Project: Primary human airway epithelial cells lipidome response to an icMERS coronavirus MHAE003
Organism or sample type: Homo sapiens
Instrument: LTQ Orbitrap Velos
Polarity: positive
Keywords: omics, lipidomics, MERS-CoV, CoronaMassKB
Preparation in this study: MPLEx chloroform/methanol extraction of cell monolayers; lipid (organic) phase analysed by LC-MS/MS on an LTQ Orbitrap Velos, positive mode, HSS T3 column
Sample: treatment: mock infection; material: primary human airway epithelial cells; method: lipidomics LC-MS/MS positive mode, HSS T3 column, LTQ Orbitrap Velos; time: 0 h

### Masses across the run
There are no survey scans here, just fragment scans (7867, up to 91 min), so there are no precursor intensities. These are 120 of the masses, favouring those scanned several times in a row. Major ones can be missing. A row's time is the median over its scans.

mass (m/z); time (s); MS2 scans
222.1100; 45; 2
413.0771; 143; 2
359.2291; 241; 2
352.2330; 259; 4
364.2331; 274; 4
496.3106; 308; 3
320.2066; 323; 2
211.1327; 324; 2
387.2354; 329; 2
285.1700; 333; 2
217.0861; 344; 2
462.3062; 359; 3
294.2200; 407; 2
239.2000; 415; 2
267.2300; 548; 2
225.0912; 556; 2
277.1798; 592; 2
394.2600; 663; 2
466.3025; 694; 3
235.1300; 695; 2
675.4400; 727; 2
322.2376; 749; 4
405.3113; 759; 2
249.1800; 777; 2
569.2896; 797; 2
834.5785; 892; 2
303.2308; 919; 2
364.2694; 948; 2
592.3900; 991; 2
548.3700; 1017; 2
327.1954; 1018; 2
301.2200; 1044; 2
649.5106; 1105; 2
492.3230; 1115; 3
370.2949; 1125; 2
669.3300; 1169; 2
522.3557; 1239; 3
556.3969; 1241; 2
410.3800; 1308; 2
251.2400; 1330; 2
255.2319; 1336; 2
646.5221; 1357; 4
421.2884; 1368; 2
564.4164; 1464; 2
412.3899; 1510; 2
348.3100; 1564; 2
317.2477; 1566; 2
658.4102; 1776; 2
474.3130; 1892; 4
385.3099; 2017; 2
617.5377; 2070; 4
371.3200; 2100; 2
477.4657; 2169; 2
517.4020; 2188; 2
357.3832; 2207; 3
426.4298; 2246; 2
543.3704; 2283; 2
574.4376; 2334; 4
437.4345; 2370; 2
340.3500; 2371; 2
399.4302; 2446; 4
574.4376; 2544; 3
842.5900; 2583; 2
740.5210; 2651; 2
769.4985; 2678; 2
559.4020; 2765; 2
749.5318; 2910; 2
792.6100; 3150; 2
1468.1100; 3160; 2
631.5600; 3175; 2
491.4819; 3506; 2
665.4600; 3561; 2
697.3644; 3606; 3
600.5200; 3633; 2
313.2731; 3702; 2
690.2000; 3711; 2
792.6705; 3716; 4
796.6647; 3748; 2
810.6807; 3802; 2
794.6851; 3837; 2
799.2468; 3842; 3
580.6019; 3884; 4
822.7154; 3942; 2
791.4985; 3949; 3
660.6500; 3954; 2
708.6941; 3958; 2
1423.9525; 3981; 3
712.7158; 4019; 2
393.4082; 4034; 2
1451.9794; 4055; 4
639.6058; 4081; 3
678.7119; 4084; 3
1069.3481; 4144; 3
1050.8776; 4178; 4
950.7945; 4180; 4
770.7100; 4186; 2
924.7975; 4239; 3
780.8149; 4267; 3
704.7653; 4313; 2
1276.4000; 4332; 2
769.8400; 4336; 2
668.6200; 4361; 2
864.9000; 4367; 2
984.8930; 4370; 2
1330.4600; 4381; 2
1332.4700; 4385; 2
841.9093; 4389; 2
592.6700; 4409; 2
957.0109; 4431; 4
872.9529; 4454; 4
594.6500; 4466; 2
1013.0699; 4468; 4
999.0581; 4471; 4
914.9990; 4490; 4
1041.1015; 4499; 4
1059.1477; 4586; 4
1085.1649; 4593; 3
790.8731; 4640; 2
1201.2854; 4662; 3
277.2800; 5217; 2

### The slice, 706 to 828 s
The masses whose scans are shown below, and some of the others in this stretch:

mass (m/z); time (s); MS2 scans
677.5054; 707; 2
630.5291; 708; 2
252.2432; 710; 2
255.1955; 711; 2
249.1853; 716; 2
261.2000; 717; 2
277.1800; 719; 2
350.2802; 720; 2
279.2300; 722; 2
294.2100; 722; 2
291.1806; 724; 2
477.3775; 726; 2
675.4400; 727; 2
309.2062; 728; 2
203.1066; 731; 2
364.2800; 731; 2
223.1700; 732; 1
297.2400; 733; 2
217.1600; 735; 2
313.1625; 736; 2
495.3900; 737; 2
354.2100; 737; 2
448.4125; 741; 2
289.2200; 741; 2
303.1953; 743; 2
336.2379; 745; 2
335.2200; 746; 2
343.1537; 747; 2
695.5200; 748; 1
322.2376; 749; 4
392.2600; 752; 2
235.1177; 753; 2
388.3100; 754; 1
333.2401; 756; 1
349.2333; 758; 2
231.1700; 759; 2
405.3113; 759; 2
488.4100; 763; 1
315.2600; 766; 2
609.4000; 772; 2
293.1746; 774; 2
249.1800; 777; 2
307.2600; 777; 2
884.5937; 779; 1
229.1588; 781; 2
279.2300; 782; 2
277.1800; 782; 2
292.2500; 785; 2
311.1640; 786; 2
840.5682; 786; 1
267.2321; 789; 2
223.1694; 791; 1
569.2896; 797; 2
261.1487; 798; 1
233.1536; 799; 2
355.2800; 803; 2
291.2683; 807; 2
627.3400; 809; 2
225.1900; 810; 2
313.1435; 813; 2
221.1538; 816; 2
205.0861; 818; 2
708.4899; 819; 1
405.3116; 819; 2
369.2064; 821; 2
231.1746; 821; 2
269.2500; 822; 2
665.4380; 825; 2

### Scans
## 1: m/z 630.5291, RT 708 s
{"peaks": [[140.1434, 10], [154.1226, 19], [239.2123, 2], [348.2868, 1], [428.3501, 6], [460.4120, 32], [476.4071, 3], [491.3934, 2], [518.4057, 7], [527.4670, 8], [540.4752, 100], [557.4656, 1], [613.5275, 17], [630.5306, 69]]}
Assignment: Reads as inorganic or metal-containing ion. A better scan would help confirm this.

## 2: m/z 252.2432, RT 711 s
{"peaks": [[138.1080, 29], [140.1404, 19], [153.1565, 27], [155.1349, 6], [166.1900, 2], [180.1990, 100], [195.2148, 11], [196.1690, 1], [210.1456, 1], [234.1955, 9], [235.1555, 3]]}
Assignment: The ion is C15H30N3+. A better scan would help confirm this. Much of the strong signal is not assigned to this ion.

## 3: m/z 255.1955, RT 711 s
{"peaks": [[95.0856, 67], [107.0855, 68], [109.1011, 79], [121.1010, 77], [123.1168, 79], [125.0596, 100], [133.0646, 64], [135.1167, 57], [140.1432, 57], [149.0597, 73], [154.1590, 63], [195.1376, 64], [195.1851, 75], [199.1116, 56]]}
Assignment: Likely formula C15H26O3 ([M+H]+, ion C15H27O3+).
Peaks:
- 195.1376 C12H19O2+ loss of C3H8O
- 135.1167 C10H15+ loss of C5H12O3
- 133.0646 C9H9O+
- 125.0596 C7H9O2+ loss of C8H18O
- 123.1168 C9H15+ loss of C6H12O3
- 121.1010 C9H13+ loss of C6H14O3
- 109.1011 C8H13+ loss of C7H14O3
- 107.0855 C8H11+ loss of C7H16O3
- 95.0856 C7H11+ loss of C8H16O3

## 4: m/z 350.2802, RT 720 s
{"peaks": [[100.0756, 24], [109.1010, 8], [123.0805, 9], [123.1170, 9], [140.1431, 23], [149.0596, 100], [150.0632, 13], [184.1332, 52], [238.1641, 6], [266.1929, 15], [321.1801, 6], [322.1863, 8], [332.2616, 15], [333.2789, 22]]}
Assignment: By mass alone: 140.1431 C9H18N+, 123.1170 C9H15+, 109.1010 C8H13+.

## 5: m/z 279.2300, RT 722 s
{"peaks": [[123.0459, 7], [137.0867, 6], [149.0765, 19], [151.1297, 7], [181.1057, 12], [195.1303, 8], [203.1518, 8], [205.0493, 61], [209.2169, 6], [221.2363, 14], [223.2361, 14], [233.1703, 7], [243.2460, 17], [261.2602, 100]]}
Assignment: Ion formula probably C18H31O2+. A better scan would help confirm this. Much of the strong signal is not assigned to this ion.

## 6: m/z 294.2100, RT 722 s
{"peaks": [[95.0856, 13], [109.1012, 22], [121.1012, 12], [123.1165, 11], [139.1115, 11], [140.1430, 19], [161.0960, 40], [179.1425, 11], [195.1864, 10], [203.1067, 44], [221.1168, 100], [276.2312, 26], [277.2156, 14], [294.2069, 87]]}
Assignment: Unknown.

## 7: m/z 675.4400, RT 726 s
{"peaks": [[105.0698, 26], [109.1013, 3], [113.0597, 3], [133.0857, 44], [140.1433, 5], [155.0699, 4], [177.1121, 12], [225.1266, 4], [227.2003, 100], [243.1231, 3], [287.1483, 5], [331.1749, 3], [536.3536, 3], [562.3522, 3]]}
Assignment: By mass alone: 140.1433 C9H18N+, 105.0698 C8H9+.

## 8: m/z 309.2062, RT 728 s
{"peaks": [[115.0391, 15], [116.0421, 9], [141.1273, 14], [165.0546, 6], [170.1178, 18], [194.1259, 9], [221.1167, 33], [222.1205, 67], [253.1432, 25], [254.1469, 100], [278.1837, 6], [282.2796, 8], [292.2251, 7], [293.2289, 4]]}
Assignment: The ion is C18H29O4+. A better scan would help confirm this. Much of the strong signal is not assigned to this ion.

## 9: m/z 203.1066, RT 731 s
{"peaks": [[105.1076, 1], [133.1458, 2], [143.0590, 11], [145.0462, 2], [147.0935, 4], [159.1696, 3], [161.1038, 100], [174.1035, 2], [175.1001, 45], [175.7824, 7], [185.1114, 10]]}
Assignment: The ion is C13H15O2+. A better scan would help confirm this. Much of the strong signal is not assigned to this ion.

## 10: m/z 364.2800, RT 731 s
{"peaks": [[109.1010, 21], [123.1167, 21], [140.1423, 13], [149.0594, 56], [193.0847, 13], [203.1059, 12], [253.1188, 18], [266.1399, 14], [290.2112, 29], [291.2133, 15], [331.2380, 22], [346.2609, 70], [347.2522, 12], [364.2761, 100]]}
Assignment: Neutral losses: NH3 to 347.2522. By mass alone: 140.1423 C9H18N+, 123.1167 C9H15+, 109.1010 C8H13+.

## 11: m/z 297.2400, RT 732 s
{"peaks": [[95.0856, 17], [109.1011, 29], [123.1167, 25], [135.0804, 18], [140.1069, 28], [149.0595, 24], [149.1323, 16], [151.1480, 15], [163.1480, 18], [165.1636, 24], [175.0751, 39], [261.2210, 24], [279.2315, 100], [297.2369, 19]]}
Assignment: Ion formula probably C18H33O3+.
Peaks:
- 279.2315 C18H31O2+ loss of H2O
- 261.2210 C18H29O+ loss of 2 H2O
- 165.1636 C12H21+ loss of C6H12O3
- 163.1480 C12H19+ loss of C6H14O3
- 151.1480 C11H19+ loss of C7H14O3
- 149.1323 C11H17+ loss of C7H16O3
- 135.0804 C9H11O+
- 123.1167 C9H15+ loss of C9H18O3
- 109.1011 C8H13+ loss of C10H20O3
- 95.0856 C7H11+

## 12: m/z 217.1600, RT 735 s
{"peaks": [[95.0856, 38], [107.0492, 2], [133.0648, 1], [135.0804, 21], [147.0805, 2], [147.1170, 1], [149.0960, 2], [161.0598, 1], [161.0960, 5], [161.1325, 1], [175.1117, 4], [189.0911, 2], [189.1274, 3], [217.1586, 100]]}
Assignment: Likely formula C15H20O ([M+H]+, ion C15H21O+).
Peaks:
- 217.1586 C15H21O+ (precursor)
- 189.1274 C13H17O+ loss of C2H4
- 175.1117 C12H15O+ loss of C3H6
- 161.0960 C11H13O+ loss of C4H8
- 149.0960 C10H13O+ loss of C5H8
- 147.0805 C10H11O+ loss of C5H10
- 135.0804 C9H11O+ loss of C6H10
- 107.0492 C7H7O+ loss of C8H14
- 95.0856 C7H11+ loss of C8H10O

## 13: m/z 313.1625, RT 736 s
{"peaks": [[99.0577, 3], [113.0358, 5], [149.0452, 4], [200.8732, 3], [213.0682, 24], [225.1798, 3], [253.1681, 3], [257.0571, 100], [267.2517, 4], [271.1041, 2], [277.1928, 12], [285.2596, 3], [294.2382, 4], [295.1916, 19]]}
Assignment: Ion formula probably C14H26NaO6+. A better scan would help confirm this. Much of the strong signal is not assigned to this ion.

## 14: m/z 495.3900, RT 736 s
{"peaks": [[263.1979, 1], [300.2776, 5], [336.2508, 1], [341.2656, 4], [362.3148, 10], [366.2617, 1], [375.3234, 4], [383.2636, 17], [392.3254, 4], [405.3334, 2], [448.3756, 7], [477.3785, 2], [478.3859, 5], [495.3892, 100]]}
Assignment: Neutral losses: H2O to 477.3785. Candidate ion formulas, none certain: C27H51N4O4+ 0.29.

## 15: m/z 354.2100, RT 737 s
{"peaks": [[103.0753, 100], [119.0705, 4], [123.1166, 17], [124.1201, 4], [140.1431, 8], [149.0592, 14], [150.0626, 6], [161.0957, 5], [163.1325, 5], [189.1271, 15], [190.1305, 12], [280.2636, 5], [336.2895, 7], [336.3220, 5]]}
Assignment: By mass alone: 163.1325 C8H19O3+, 140.1431 C9H18N+, 123.1166 C9H15+. Candidate ion formulas, none certain: C19H32NO3S+ 0.28.

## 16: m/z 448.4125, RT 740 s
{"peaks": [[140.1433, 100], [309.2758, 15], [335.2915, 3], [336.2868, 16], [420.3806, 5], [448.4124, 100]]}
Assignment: By mass alone: 140.1433 C9H18N+. Candidate ion formulas, none certain: C29H54NO2+ 0.41.

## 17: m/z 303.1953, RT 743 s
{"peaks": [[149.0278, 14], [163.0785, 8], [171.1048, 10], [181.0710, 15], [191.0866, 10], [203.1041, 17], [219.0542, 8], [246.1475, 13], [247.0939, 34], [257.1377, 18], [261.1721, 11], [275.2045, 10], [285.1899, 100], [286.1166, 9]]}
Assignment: The ion is C19H27O3+. A better scan would help confirm this. Much of the strong signal is not assigned to this ion.

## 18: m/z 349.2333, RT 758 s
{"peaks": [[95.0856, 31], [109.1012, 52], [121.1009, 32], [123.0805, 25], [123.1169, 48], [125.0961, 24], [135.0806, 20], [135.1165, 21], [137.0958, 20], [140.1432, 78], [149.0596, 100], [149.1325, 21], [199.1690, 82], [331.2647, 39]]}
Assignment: Ion C16H33N2O6+; neutral C16H32N2O6, RDBE 2; structure open.
Peaks:
- 199.1690 C12H23O2+ loss of C4H10N2O4
- 149.1325 C11H17+
- 149.0596 C9H9O2+
- 140.1432 C9H18N+
- 137.0958 C9H13O+
- 135.1165 C10H15+
- 135.0806 C9H11O+
- 125.0961 C8H13O+
- 123.1169 C9H15+
- 123.0805 C8H11O+
- 121.1009 C9H13+
- 109.1012 C8H13+
- 95.0856 C7H11+

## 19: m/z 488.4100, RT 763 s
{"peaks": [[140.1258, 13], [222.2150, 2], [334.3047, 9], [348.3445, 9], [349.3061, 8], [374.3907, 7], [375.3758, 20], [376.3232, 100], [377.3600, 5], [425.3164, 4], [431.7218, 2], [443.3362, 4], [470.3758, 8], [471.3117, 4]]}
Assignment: Candidate ion formulas, none certain: C31H54NO3+ 0.61.

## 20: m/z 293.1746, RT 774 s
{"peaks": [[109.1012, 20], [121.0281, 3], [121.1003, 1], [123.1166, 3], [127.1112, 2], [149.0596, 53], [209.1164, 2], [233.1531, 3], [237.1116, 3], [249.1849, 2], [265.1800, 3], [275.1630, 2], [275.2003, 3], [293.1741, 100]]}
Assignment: The ion is C17H25O4+.
Peaks:
- 293.1741 C17H25O4+ (precursor)
- 265.1800 C16H25O3+ loss of CO
- 237.1116 C13H17O4+ loss of C4H8
- 233.1531 C15H21O2+ loss of C2H4O2
- 149.0596 C9H9O2+ loss of C8H16O2
- 123.1166 C9H15+ loss of C8H10O4
- 121.0281 C7H5O2+ loss of C10H20O2
- 109.1012 C8H13+ loss of C9H12O4

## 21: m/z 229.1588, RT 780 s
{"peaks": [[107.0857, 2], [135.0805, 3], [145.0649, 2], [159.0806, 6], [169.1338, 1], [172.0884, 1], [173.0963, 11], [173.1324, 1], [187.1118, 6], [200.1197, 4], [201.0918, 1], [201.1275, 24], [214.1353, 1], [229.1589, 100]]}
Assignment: The ion is C16H21O+.
Peaks:
- 229.1589 C16H21O+ (precursor)
- 201.1275 C14H17O+ loss of C2H4
- 200.1197 C14H16O+•
- 187.1118 C13H15O+ loss of C3H6
- 173.1324 C13H17+ loss of C3H4O
- 173.0963 C12H13O+ loss of C4H8
- 159.0806 C11H11O+ loss of C5H10
- 145.0649 C10H9O+ loss of C6H12
- 135.0805 C9H11O+ loss of C7H10
- 107.0857 C8H11+ loss of C8H10O

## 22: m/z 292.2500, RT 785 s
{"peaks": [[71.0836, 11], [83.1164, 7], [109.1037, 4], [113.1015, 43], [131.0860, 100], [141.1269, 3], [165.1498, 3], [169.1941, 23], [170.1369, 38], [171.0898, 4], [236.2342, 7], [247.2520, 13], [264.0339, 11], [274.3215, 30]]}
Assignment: By mass alone: 169.1941 C12H25+.

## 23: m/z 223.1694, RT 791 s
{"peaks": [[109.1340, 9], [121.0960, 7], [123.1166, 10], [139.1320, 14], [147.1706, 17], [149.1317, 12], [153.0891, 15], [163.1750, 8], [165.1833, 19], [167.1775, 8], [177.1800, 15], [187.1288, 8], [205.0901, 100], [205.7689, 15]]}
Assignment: Ion formula probably C14H23O2+. This spectrum alone may not be enough to confirm it. Much of the strong signal is not assigned to this ion.

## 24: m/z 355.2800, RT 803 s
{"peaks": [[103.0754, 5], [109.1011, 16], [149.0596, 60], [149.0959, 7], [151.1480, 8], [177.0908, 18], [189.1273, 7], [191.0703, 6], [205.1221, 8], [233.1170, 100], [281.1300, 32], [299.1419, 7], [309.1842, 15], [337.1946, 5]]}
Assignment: By mass alone: 151.1480 C11H19+, 109.1011 C8H13+.

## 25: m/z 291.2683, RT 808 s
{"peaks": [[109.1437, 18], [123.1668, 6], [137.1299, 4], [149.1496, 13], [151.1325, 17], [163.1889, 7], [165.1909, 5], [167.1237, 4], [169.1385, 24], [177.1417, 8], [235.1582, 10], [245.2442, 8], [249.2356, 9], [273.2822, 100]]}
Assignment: Ion formula probably C20H35O+. A better scan would help confirm this. Much of the strong signal is not assigned to this ion.

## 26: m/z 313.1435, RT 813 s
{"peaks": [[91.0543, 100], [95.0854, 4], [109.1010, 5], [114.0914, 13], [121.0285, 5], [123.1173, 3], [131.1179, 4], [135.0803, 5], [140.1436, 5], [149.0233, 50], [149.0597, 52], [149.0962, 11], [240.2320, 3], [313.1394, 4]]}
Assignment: Likely Benzyl butyl phthalate, CCCCOC(=O)c1ccccc1C(=O)OCc1ccccc1 or a close isomer (C19H20O4, [M+H]+). Likely class: Benzene and substituted derivatives.
Peaks:
- 149.0962 C10H13O+ loss of C9H8O3
- 149.0597 C9H9O2+ loss of C10H12O2
- 149.0233 C8H5O3+ loss of C11H16O
- 135.0803 C9H11O+ loss of C10H10O3
- 121.0285 C7H5O2+ loss of C12H16O2
- 109.1010 C8H13+
- 91.0543 C7H7+

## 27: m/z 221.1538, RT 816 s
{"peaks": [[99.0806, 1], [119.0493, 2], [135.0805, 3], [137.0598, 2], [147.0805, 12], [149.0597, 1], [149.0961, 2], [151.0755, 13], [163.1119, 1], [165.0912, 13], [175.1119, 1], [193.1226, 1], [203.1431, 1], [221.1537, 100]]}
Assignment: The ion is C14H21O2+.
Peaks:
- 221.1537 C14H21O2+ (precursor)
- 203.1431 C14H19O+ loss of H2O
- 193.1226 C12H17O2+ loss of C2H4
- 175.1119 C12H15O+ loss of C2H6O
- 165.0912 C10H13O2+ loss of C4H8
- 163.1119 C11H15O+ loss of C3H6O
- 151.0755 C9H11O2+ loss of C5H10
- 149.0961 C10H13O+ loss of C4H8O
- 149.0597 C9H9O2+ loss of C5H12
- 147.0805 C10H11O+ loss of C4H10O
- 137.0598 C8H9O2+ loss of C6H12
- 135.0805 C9H11O+ loss of C5H10O
- 119.0493 C8H7O+ loss of C6H14O
- 99.0806 C6H11O+ loss of C8H10O

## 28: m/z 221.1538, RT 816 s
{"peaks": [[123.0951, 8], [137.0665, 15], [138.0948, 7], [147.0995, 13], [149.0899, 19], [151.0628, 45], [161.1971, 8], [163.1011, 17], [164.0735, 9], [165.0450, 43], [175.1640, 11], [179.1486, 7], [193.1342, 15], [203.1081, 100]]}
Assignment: The ion is C14H21O2+. A better scan would help confirm this. Much of the strong signal is not assigned to this ion.

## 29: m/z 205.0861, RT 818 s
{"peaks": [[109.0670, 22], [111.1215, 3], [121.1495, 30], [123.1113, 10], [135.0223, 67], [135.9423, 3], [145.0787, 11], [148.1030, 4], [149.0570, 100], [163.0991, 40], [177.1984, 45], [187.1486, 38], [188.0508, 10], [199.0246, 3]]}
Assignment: The ion is C12H13O3+. A better scan would help confirm this. Much of the strong signal is not assigned to this ion.

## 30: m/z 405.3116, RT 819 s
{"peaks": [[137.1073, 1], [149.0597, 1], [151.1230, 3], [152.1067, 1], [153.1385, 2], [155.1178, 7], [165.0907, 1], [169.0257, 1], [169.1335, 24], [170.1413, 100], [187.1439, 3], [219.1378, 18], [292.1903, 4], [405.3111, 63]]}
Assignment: Ion formula probably C24H41N2O3+. A better scan would help confirm this.
Peaks:
- 405.3111 C24H41N2O3+ (precursor)
- 292.1903 C17H26NO3+ loss of C7H15N
- 219.1378 C14H19O2+ loss of C10H22N2O
- 169.1335 C9H17N2O+
- 155.1178 C8H15N2O+

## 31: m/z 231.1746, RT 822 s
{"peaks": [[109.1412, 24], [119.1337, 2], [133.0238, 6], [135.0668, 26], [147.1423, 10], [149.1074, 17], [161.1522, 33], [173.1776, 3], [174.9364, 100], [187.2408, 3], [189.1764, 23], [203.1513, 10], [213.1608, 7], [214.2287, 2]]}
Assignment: The ion is C16H23O+. A better scan would help confirm this. Much of the strong signal is not assigned to this ion.

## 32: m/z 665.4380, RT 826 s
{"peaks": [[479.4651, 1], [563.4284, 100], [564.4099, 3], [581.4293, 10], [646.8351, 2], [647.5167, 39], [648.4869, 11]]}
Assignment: Ion formula probably C32H66NaO12+. This ion alone may not settle the call. Much of the strong signal is not assigned to this ion.

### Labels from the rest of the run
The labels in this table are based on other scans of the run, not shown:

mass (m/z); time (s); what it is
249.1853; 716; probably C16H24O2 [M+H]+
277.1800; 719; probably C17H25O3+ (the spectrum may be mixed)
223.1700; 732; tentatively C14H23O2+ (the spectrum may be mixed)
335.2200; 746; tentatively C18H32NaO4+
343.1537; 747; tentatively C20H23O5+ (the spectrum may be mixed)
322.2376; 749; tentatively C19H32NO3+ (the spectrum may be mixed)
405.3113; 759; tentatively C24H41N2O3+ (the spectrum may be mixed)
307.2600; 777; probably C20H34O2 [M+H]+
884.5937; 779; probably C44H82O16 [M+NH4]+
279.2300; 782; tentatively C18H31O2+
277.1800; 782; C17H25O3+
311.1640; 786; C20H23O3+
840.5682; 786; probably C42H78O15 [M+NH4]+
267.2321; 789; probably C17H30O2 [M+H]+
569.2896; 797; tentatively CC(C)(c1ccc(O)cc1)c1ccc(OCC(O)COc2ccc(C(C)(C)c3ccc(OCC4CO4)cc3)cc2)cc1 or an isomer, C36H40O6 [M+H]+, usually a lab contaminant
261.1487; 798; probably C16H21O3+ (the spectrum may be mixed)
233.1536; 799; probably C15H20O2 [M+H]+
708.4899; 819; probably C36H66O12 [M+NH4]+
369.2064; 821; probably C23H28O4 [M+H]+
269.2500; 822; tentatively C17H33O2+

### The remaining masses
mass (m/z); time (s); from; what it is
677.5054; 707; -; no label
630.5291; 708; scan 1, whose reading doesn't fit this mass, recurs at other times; no label (perhaps background, or a peak's tail)
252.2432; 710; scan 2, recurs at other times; probably C15H30N3+ (the spectrum may be mixed) (perhaps background, or a peak's tail)
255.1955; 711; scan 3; probably C15H26O3 [M+H]+
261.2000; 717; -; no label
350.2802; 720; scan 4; no label
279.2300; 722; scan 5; tentatively C18H31O2+ (the spectrum may be mixed)
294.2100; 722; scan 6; no label
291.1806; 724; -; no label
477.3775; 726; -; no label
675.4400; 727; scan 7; no label
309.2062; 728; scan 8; probably C18H29O4+ (the spectrum may be mixed)
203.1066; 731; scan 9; probably C13H15O2+ (the spectrum may be mixed)
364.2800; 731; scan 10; no label
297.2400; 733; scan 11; tentatively C18H33O3+
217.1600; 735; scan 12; probably C15H20O [M+H]+
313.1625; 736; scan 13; tentatively C14H26NaO6+ (the spectrum may be mixed)
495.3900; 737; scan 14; no label
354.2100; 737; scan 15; no label
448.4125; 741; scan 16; no label
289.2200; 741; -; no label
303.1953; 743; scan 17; probably C19H27O3+ (the spectrum may be mixed)
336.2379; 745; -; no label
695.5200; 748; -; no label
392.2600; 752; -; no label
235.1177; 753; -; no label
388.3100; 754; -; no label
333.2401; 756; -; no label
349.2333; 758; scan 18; C16H33N2O6+
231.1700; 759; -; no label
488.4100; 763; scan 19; no label
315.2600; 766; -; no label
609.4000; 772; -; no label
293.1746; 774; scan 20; C17H25O4+
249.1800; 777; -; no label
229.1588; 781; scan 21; C16H21O+
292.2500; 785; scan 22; no label
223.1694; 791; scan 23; tentatively C14H23O2+ (the spectrum may be mixed)
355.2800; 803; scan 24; no label
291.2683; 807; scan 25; tentatively C20H35O+ (the spectrum may be mixed)
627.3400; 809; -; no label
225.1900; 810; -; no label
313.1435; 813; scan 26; likely Benzyl butyl phthalate or an isomer, C19H20O4 [M+H]+, usually a lab contaminant
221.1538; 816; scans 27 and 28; C14H21O2+
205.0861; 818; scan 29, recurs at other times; probably C12H13O3+ (the spectrum may be mixed) (perhaps background, or a peak's tail)
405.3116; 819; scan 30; tentatively C24H41N2O3+
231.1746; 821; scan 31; probably C16H23O+ (the spectrum may be mixed)
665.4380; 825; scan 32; tentatively C32H66NaO12+ (the spectrum may be mixed)